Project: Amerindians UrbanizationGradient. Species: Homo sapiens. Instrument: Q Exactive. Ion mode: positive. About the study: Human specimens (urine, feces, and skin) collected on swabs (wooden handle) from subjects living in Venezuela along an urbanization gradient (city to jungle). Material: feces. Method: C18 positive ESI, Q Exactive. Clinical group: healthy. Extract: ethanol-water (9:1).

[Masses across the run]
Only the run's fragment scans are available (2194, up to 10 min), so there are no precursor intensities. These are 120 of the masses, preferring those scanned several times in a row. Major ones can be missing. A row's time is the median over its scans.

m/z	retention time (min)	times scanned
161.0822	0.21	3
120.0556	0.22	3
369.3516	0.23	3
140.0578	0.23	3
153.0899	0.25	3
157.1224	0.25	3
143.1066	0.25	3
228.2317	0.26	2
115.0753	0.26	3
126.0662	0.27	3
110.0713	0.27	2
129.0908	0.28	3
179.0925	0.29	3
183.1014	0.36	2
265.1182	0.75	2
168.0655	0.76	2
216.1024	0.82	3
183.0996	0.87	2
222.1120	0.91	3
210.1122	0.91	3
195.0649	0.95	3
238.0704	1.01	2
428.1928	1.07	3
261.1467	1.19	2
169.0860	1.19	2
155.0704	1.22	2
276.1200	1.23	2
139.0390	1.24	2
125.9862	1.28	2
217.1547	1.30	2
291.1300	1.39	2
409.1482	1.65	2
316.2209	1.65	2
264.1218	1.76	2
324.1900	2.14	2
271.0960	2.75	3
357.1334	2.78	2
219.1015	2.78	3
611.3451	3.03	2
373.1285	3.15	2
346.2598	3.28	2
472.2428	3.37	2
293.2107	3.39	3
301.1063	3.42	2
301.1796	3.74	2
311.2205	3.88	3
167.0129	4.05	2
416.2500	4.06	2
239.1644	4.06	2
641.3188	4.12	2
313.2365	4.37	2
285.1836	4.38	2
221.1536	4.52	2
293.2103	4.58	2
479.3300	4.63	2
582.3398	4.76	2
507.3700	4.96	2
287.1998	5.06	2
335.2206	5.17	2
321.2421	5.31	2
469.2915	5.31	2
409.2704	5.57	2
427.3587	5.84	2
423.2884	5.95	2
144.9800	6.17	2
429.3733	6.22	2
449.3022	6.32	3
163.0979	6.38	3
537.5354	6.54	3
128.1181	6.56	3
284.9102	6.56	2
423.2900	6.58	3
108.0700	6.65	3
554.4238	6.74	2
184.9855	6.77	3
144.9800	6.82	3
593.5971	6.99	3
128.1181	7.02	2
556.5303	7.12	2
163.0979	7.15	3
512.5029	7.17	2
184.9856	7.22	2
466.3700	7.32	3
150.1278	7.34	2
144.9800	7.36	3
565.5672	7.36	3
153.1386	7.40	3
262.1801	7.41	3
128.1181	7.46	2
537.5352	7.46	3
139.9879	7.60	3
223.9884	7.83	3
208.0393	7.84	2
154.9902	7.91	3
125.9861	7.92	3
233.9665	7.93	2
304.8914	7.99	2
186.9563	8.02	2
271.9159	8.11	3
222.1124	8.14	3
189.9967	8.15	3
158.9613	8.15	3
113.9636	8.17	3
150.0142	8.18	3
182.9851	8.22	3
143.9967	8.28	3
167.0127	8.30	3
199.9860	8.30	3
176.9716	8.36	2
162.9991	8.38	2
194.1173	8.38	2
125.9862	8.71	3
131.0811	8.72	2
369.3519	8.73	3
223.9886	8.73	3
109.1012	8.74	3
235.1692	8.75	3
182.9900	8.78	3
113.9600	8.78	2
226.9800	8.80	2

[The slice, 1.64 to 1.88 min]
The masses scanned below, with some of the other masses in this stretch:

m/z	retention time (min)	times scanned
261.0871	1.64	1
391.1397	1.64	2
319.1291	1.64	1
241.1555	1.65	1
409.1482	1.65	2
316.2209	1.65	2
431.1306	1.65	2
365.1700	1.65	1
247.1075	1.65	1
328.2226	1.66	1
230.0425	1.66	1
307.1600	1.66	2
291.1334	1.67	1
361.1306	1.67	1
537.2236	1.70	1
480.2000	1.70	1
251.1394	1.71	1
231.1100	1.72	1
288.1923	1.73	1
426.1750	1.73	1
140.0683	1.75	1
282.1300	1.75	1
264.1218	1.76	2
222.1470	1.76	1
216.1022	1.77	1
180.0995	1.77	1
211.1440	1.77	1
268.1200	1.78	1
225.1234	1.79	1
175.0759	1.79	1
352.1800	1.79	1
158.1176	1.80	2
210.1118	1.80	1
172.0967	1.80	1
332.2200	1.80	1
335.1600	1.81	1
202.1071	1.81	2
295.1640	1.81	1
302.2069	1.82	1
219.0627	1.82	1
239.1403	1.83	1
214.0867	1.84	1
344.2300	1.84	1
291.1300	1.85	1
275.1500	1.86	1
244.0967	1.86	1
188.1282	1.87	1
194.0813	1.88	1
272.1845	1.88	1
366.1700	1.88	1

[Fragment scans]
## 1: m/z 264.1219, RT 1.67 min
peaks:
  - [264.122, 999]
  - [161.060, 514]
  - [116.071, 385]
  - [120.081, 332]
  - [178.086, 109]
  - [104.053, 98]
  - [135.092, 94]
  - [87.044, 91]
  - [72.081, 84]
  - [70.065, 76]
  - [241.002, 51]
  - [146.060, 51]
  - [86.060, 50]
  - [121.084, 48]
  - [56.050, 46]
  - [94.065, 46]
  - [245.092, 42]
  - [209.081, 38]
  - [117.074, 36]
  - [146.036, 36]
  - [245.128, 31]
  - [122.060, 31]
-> Best ion formula, uncertain: C14H18NO4+. Possibly formed in the source.
Fragment ions: 264.122 precursor | 209.081 C11H13O4+ | 178.086 C10H12NO2+ | 161.060 C10H9O2+ | 146.060 C9H8NO+ | 122.060 C7H8NO+ | 120.081 C8H10N+ | 116.071 C5H10NO2+ | 94.065 C6H8N+ | 87.044 C4H7O2+ | 86.060 C4H8NO+ | 72.081 C4H10N+ | 70.065 C4H8N+ | 56.050 C3H6N+

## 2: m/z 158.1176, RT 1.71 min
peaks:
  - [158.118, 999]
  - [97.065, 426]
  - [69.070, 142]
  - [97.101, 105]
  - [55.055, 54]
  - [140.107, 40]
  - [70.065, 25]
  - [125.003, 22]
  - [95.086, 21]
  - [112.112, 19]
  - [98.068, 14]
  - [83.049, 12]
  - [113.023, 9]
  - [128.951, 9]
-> Composition C8H16NO2+; not identified further.
Fragment ions: 158.118 precursor | 140.107 C8H14NO+ | 112.112 C7H14N+ | 97.101 C7H13+ | 97.065 C6H9O+ | 95.086 C7H11+ | 70.065 C4H8N+ | 69.070 C5H9+ | 55.055 C4H7+

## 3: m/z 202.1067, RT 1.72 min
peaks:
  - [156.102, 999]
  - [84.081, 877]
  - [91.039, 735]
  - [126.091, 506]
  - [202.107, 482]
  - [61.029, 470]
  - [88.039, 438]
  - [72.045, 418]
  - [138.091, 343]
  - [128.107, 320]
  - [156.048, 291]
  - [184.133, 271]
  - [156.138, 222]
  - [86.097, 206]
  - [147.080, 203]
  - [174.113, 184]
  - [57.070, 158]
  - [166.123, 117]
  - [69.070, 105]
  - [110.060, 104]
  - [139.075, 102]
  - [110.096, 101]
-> Composition C9H16NO4+; not identified further.
Fragment ions: 202.107 precursor | 174.113 C8H16NO3+ | 156.102 C8H14NO2+ | 139.075 C8H11O2+ | 138.091 C8H12NO+ | 128.107 C7H14NO+ | 126.091 C7H12NO+ | 110.096 C7H12N+ | 110.060 C6H8NO+ | 91.039 C3H7O3+ | 88.039 C3H6NO2+ | 86.097 C5H12N+ | 84.081 C5H10N+ | 72.045 C3H6NO+ | 69.070 C5H9+ | 61.029 C2H5O2+ | 57.070 C4H9+

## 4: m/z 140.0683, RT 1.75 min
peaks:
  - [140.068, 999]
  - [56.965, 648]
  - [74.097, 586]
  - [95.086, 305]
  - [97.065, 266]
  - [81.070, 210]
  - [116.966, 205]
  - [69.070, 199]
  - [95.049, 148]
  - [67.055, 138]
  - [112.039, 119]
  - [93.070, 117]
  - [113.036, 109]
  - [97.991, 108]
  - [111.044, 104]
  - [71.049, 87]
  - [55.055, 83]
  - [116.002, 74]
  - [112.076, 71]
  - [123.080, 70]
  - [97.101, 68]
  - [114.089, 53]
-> Best ion formula, uncertain: C5H11NNaO2+. This spectrum alone may not be enough to confirm it. Some main peaks are unassigned, so the spectrum may be mixed.

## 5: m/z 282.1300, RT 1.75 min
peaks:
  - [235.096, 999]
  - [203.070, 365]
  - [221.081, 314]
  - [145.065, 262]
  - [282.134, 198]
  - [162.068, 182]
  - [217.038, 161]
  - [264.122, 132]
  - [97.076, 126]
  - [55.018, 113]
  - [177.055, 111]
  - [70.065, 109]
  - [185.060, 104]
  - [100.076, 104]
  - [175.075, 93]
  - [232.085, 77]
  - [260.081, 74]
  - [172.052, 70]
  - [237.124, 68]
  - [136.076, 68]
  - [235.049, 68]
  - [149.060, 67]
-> Low-mass fragments fit 70.065 C4H8N+, 55.018 C3H3O+.

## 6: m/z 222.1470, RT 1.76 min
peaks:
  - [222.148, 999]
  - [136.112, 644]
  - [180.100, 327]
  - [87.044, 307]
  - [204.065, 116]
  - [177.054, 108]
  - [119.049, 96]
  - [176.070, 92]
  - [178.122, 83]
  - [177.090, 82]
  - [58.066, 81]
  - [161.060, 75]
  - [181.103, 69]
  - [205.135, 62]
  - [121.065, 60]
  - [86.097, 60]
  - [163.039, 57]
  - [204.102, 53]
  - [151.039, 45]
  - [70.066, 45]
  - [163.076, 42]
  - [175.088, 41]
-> Neutral losses: C3H6 to 180.100, C2H7N to 177.090. Low-mass fragments fit 136.112 C9H14N+, 87.044 C4H7O2+, 86.097 C5H12N+, 70.066 C4H8N+, 58.066 C3H8N+.

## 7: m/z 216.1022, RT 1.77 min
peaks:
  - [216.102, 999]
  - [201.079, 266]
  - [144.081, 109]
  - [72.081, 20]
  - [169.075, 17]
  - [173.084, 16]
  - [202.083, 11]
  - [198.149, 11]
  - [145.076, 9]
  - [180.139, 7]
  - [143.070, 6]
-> Ion C13H14NO2+, likely [M+H]+ of C13H13NO2; structure open.
Chance of each structure: 6-dimethylamino-2-naphthoic acid, CN(C)c1ccc2cc(C(=O)O)ccc2c1 as [M+H]+ (9%) | 2-methoxy-4-(1-methyl-4-pyridin-1-iumyl)phenol, COc1cc(-c2cc[n+](C)cc2)ccc1O as [M]+ (6%) | 5-methoxy-1,2,3,4-tetrahydrocyclopenta[b]quinolin-9-one, COc1cccc2c(=O)c3c([nH]c12)CCC3 as [M+H]+ (3%) | none of these (82%)
Fragment ions: 216.102 precursor | 201.079 C12H11NO2+• | 144.081 C10H10N+

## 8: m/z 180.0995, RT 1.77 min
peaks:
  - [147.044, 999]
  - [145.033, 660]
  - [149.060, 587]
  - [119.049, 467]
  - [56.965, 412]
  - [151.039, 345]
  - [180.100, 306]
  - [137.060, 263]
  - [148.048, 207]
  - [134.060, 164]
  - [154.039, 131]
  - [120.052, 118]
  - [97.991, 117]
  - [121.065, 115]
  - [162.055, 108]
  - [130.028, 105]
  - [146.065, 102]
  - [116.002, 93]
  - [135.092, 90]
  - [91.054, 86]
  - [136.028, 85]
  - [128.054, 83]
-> Composition C8H15NNaO2+; not identified further. Another ion of the same compound would help confirm this. Some main peaks are unassigned, so the spectrum may be mixed.

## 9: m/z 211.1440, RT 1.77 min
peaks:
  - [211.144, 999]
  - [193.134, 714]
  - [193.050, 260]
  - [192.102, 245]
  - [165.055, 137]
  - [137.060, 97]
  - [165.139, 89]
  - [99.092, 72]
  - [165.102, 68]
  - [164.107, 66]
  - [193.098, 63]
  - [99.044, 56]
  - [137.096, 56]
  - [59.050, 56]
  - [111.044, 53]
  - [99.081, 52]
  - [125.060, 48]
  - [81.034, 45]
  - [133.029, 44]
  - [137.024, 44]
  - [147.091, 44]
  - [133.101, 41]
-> Composition C11H19N2O2+; not identified further.
Fragment ions: 211.144 precursor | 193.134 C11H17N2O+ | 165.139 C10H17N2+ | 165.102 C9H13N2O+ | 164.107 C10H14NO+ | 147.091 C9H11N2+ | 137.096 C9H13O+ | 137.060 C8H9O2+ | 133.101 C10H13+ | 125.060 C7H9O2+ | 111.044 C6H7O2+ | 99.092 C5H11N2+ | 99.081 C6H11O+ | 99.044 C5H7O2+ | 81.034 C5H5O+ | 59.050 C3H7O+

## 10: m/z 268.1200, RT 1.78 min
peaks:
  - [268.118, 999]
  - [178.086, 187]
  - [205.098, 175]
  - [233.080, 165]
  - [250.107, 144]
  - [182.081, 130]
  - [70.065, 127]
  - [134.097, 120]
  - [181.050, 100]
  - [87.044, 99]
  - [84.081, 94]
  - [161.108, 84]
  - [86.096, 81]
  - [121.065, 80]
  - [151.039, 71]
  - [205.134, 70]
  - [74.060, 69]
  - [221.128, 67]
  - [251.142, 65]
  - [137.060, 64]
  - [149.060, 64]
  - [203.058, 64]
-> Low-mass fragments fit 134.097 C9H12N+, 121.065 C8H9O+, 87.044 C4H7O2+, 86.096 C5H12N+, 84.081 C5H10N+, 74.060 C3H8NO+, 70.065 C4H8N+.

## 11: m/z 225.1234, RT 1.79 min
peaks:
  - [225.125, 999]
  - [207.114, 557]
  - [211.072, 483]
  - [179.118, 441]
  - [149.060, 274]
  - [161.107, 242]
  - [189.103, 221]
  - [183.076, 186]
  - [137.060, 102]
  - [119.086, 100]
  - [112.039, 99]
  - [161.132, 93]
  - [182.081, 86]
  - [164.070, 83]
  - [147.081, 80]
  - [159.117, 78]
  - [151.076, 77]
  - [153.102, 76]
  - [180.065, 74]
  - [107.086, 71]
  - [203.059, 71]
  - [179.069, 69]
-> Ion C11H17N2O3+, likely [M+H]+ of C11H16N2O3; structure open.
Fragment ions: 225.125 precursor | 207.114 C11H15N2O2+ | 189.103 C11H13N2O+ | 183.076 C8H11N2O3+ | 182.081 C9H12NO3+ | 180.065 C9H10NO3+ | 179.118 C10H15N2O+ | 179.069 C10H11O3+ | 164.070 C9H10NO2+ | 161.107 C10H13N2+ | 153.102 C8H13N2O+ | 151.076 C9H11O2+ | 149.060 C9H9O2+ | 147.081 C10H11O+ | 137.060 C8H9O2+ | 119.086 C9H11+ | 112.039 C5H6NO2+ | 107.086 C8H11+

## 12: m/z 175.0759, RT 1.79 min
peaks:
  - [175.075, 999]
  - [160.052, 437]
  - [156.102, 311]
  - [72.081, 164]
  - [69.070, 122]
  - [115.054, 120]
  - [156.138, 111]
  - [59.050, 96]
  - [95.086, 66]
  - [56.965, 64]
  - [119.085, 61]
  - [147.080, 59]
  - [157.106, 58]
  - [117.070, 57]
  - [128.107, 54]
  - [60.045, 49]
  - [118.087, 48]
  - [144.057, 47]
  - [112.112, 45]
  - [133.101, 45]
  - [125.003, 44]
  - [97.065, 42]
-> Best ion formula, uncertain: C11H11O2+.

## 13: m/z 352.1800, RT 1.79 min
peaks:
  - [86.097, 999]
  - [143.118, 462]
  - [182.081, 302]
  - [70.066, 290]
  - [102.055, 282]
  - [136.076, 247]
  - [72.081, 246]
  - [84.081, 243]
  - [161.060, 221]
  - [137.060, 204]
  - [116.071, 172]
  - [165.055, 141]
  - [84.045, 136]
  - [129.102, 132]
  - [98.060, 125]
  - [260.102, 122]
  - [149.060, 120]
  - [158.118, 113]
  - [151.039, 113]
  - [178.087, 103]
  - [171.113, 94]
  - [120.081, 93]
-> Low-mass fragments fit 120.081 C8H10N+, 116.071 C5H10NO2+, 102.055 C4H8NO2+, 86.097 C5H12N+, 84.081 C5H10N+, 84.045 C4H6NO+, 72.081 C4H10N+, 70.066 C4H8N+.

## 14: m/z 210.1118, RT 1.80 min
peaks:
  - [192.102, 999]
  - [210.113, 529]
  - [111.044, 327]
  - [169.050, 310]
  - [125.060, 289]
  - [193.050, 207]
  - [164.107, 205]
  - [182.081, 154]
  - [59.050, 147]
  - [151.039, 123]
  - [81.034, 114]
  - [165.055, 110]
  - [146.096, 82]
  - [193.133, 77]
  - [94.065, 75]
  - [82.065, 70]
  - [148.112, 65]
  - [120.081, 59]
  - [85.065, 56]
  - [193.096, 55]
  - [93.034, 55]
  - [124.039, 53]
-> Ion C11H16NO3+, likely [M+H]+ of C11H15NO3; structure open.
Fragment ions: 210.113 precursor | 192.102 C11H14NO2+ | 182.081 C9H12NO3+ | 165.055 C9H9O3+ | 164.107 C10H14NO+ | 151.039 C8H7O3+ | 148.112 C10H14N+ | 146.096 C10H12N+ | 125.060 C7H9O2+ | 124.039 C6H6NO2+ | 120.081 C8H10N+ | 111.044 C6H7O2+ | 94.065 C6H8N+ | 93.034 C6H5O+ | 85.065 C5H9O+ | 82.065 C5H8N+ | 81.034 C5H5O+ | 59.050 C3H7O+

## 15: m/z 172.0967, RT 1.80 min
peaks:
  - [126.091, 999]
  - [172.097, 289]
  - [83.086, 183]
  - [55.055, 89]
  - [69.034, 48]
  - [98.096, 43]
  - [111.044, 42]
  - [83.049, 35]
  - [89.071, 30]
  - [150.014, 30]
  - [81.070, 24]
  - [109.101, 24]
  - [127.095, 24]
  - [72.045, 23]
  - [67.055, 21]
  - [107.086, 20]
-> Ion C8H14NO3+, likely [M+H]+ of C8H13NO3; structure open.
Fragment ions: 172.097 precursor | 126.091 C7H12NO+ | 111.044 C6H7O2+ | 98.096 C6H12N+ | 83.086 C6H11+ | 69.034 C4H5O+ | 55.055 C4H7+

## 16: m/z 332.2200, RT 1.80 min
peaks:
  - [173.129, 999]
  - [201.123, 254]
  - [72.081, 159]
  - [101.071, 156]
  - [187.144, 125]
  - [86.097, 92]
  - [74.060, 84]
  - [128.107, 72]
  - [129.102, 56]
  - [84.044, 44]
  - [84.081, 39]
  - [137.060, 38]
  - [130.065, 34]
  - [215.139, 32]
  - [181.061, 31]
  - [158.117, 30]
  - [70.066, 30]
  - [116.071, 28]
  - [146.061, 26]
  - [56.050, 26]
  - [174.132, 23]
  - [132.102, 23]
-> Ion C15H30N3O5+, likely [M+H]+ of C15H29N3O5; structure open.
Chance of each structure for C15H29N3O5 [M+H]+: Thr-Val-Leu, CC(C)CC(NC(=O)C(NC(=O)C(N)C(C)O)C(C)C)C(=O)O (20%) | Thr-Val-Ile, CCC(C)C(NC(=O)C(NC(=O)C(N)C(C)O)C(C)C)C(=O)O (14%) | none of these (66%)
Fragment ions: 201.123 C9H17N2O3+ | 187.144 C9H19N2O2+ | 173.129 C8H17N2O2+ | 129.102 C6H13N2O+ | 128.107 C7H14NO+ | 101.071 C4H9N2O+ | 86.097 C5H12N+ | 84.044 C4H6NO+ | 74.060 C3H8NO+ | 72.081 C4H10N+

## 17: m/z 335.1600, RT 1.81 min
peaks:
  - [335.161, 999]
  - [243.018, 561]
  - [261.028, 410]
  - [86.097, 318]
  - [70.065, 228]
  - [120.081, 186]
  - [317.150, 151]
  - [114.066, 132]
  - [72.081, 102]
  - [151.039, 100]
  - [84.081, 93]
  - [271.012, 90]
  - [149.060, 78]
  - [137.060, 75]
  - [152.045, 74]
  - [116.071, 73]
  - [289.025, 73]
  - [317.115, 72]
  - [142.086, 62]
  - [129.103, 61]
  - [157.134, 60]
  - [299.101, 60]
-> Ion C17H23N2O5+, likely [M+H]+ of C17H22N2O5; structure open. A better scan would help confirm this.
Fragment ions: 335.161 precursor | 317.150 C17H21N2O4+ | 157.134 C8H17N2O+ | 151.039 C8H7O3+ | 149.060 C9H9O2+ | 142.086 C7H12NO2+ | 137.060 C8H9O2+ | 129.103 C6H13N2O+ | 120.081 C8H10N+ | 116.071 C5H10NO2+ | 86.097 C5H12N+ | 84.081 C5H10N+ | 72.081 C4H10N+ | 70.065 C4H8N+

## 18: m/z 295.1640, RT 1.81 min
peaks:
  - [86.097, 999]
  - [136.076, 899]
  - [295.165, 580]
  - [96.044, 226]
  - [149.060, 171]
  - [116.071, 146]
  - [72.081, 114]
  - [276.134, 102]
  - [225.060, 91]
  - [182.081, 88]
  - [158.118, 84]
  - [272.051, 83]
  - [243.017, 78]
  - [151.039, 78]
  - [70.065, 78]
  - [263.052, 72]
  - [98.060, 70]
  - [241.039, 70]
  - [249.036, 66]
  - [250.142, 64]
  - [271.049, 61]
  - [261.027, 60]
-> Ion C15H23N2O4+, likely [M+H]+ of C15H22N2O4; structure open. Likely class: Carboxylic acids and derivatives.
Chance of each structure for C15H22N2O4 [M+H]+: H-Leu-Tyr-OH, CC(C)CC(N)C(=O)NC(Cc1ccc(O)cc1)C(=O)O (22%) | H-Tyr-Ile-OH, CCC(C)C(NC(=O)C(N)Cc1ccc(O)cc1)C(=O)O (4%) | CCCCC(NC(=O)C(N)Cc1ccc(O)cc1)C(=O)O (4%) | H-Tyr-Leu-OH, CC(C)CC(NC(=O)C(N)Cc1ccc(O)cc1)C(=O)O (4%) | Ile-Tyr, CCC(C)C(N)C(=O)NC(Cc1ccc(O)cc1)C(=O)O (3%) | none of these (63%)
Fragment ions: 295.165 precursor | 182.081 C9H12NO3+ | 158.118 C8H16NO2+ | 151.039 C8H7O3+ | 149.060 C9H9O2+ | 136.076 C8H10NO+ | 116.071 C5H10NO2+ | 98.060 C5H8NO+ | 96.044 C5H6NO+ | 86.097 C5H12N+ | 72.081 C4H10N+ | 70.065 C4H8N+

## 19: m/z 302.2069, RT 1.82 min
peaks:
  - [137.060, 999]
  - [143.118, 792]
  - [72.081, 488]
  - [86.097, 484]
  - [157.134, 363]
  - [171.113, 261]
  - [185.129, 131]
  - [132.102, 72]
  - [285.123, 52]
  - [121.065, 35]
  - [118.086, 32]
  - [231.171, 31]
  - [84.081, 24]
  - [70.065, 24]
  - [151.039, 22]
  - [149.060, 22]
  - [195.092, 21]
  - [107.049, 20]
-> Ion C14H28N3O4+, likely [M+H]+ of C14H27N3O4; structure open.
Fragment ions: 185.129 C9H17N2O2+ | 171.113 C8H15N2O2+ | 157.134 C8H17N2O+ | 143.118 C7H15N2O+ | 137.060 C8H9O2+ | 132.102 C6H14NO2+ | 86.097 C5H12N+ | 72.081 C4H10N+

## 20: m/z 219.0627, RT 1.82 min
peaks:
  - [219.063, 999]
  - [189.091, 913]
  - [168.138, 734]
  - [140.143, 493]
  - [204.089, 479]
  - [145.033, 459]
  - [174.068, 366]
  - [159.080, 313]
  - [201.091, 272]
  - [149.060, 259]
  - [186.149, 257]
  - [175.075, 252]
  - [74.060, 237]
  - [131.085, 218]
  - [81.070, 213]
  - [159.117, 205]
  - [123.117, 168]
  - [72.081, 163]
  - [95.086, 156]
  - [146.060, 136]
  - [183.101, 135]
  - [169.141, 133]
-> Best ion formula, uncertain: C10H12NaO4+.

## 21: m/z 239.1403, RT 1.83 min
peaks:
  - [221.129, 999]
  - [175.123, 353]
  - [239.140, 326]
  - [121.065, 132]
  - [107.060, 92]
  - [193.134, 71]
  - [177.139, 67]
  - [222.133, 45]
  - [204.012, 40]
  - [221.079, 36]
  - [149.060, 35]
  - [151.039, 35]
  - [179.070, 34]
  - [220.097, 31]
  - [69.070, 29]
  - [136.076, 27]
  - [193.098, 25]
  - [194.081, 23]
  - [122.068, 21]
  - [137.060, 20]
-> Ion C12H19N2O3+, likely [M+H]+ of C12H18N2O3; structure open.
Fragment ions: 239.140 precursor | 221.129 C12H17N2O2+ | 193.134 C11H17N2O+ | 177.139 C11H17N2+ | 175.123 C11H15N2+ | 121.065 C8H9O+ | 107.060 C6H7N2+

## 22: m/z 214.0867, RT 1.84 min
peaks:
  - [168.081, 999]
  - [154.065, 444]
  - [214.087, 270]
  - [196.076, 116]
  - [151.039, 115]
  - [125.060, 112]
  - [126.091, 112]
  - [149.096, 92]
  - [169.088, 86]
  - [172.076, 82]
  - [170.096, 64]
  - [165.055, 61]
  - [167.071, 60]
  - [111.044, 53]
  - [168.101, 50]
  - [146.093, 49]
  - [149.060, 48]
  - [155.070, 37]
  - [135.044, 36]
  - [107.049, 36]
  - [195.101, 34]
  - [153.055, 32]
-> Composition C13H12NO2+; not identified further.
Fragment ions: 214.087 precursor | 196.076 C13H10NO+ | 172.076 C11H10NO+ | 170.096 C12H12N+ | 168.081 C12H10N+ | 154.065 C11H8N+ | 149.060 C9H9O2+ | 125.060 C7H9O2+ | 111.044 C6H7O2+

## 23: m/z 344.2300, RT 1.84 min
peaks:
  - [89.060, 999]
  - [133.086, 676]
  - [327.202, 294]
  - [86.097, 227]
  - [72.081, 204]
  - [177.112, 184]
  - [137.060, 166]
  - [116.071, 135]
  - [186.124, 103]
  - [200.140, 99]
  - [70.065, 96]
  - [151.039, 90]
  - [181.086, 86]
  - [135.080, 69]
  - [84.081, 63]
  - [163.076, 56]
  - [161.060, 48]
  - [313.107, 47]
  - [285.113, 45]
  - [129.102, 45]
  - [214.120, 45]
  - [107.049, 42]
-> Composition C14H34NO8+; not identified further. Likely class: Organooxygen compounds.
Fragment ions: 327.202 C14H31O8+ | 181.086 C10H13O3+ | 177.112 C8H17O4+ | 163.076 C10H11O2+ | 161.060 C10H9O2+ | 151.039 C8H7O3+ | 137.060 C8H9O2+ | 135.080 C9H11O+ | 133.086 C6H13O3+ | 107.049 C7H7O+ | 89.060 C4H9O2+

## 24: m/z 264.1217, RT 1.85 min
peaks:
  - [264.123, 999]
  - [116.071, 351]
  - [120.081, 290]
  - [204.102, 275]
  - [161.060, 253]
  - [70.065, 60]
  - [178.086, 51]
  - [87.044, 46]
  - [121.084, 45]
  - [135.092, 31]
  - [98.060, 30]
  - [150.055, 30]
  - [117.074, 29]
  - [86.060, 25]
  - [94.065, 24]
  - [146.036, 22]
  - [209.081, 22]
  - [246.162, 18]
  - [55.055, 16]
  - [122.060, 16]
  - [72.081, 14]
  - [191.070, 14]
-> Formula candidates: C14H18NO4+, score 0.70. The first would be C14H17NO4 as [M+H]+. Assuming C14H18NO4+: fragments: 209.081 C11H13O4+, 204.102 C12H14NO2+, 191.070 C11H11O3+, 178.086 C10H12NO2+, 161.060 C10H9O2+, 150.055 C8H8NO2+, 122.060 C7H8NO+, 120.081 C8H10N+, 116.071 C5H10NO2+, 98.060 C5H8NO+, 94.065 C6H8N+, 87.044 C4H7O2+, 86.060 C4H8NO+, 72.081 C4H10N+, 70.065 C4H8N+, 55.055 C4H7+.

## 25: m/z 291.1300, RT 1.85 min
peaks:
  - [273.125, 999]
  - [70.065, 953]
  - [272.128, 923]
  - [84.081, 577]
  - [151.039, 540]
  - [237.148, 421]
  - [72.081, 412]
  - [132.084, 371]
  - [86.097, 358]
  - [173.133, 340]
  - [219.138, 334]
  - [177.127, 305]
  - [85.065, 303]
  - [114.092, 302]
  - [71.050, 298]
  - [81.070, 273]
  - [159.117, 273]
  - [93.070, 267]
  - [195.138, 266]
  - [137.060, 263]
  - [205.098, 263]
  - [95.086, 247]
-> Low-mass fragments fit 95.086 C7H11+, 93.070 C7H9+, 86.097 C5H12N+, 84.081 C5H10N+, 81.070 C6H9+, 72.081 C4H10N+, 71.050 C4H7O+, 70.065 C4H8N+.

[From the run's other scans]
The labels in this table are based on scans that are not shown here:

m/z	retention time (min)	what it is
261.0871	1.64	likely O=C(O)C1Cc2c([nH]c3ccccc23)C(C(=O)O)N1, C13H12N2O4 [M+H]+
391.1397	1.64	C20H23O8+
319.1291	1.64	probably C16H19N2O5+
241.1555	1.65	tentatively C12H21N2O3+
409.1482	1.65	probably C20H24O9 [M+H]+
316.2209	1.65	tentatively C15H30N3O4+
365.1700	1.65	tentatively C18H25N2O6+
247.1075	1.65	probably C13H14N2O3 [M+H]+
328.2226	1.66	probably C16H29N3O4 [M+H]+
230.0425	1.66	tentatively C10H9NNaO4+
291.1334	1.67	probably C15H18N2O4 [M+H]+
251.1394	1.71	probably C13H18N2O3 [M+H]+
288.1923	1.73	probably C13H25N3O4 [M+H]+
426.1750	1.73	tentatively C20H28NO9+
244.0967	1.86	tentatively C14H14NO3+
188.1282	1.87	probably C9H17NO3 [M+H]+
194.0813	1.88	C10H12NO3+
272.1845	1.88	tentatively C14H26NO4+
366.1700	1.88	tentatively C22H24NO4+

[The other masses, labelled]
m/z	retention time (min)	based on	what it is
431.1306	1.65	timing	probably [M+Na]+ of the molecule that gives 409.1482 (C20H24O9)
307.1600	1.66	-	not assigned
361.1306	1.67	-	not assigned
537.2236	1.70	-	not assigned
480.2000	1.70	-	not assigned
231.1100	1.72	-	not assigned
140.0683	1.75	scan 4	tentatively C5H11NNaO2+ (the spectrum may be mixed)
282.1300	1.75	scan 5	not assigned
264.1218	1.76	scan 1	tentatively C14H18NO4+
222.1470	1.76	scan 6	not assigned
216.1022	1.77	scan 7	probably C13H13NO2 [M+H]+
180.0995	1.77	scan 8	probably C8H15NNaO2+ (the spectrum may be mixed)
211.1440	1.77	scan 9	C11H19N2O2+
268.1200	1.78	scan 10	not assigned
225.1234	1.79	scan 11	probably C11H16N2O3 [M+H]+
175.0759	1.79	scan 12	tentatively C11H11O2+
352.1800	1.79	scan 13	not assigned
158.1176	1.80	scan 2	C8H16NO2+
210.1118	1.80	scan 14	probably C11H15NO3 [M+H]+
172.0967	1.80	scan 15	probably C8H13NO3 [M+H]+
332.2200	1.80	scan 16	probably C15H29N3O5 [M+H]+
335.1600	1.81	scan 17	probably C17H22N2O5 [M+H]+
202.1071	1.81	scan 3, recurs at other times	C9H16NO4+ (perhaps background, or a peak's tail)
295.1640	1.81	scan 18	probably C15H22N2O4 [M+H]+
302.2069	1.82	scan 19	probably C14H27N3O4 [M+H]+
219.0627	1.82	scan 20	tentatively C10H12NaO4+
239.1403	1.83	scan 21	probably C12H18N2O3 [M+H]+
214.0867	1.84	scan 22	C13H12NO2+
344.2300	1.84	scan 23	C14H34NO8+
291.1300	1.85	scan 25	not assigned
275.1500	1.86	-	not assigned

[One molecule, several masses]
- At 1.65 min, 2 masses probably come from one molecule, C20H24O9: 409.1482 [M+H]+ and 431.1306 [M+Na]+.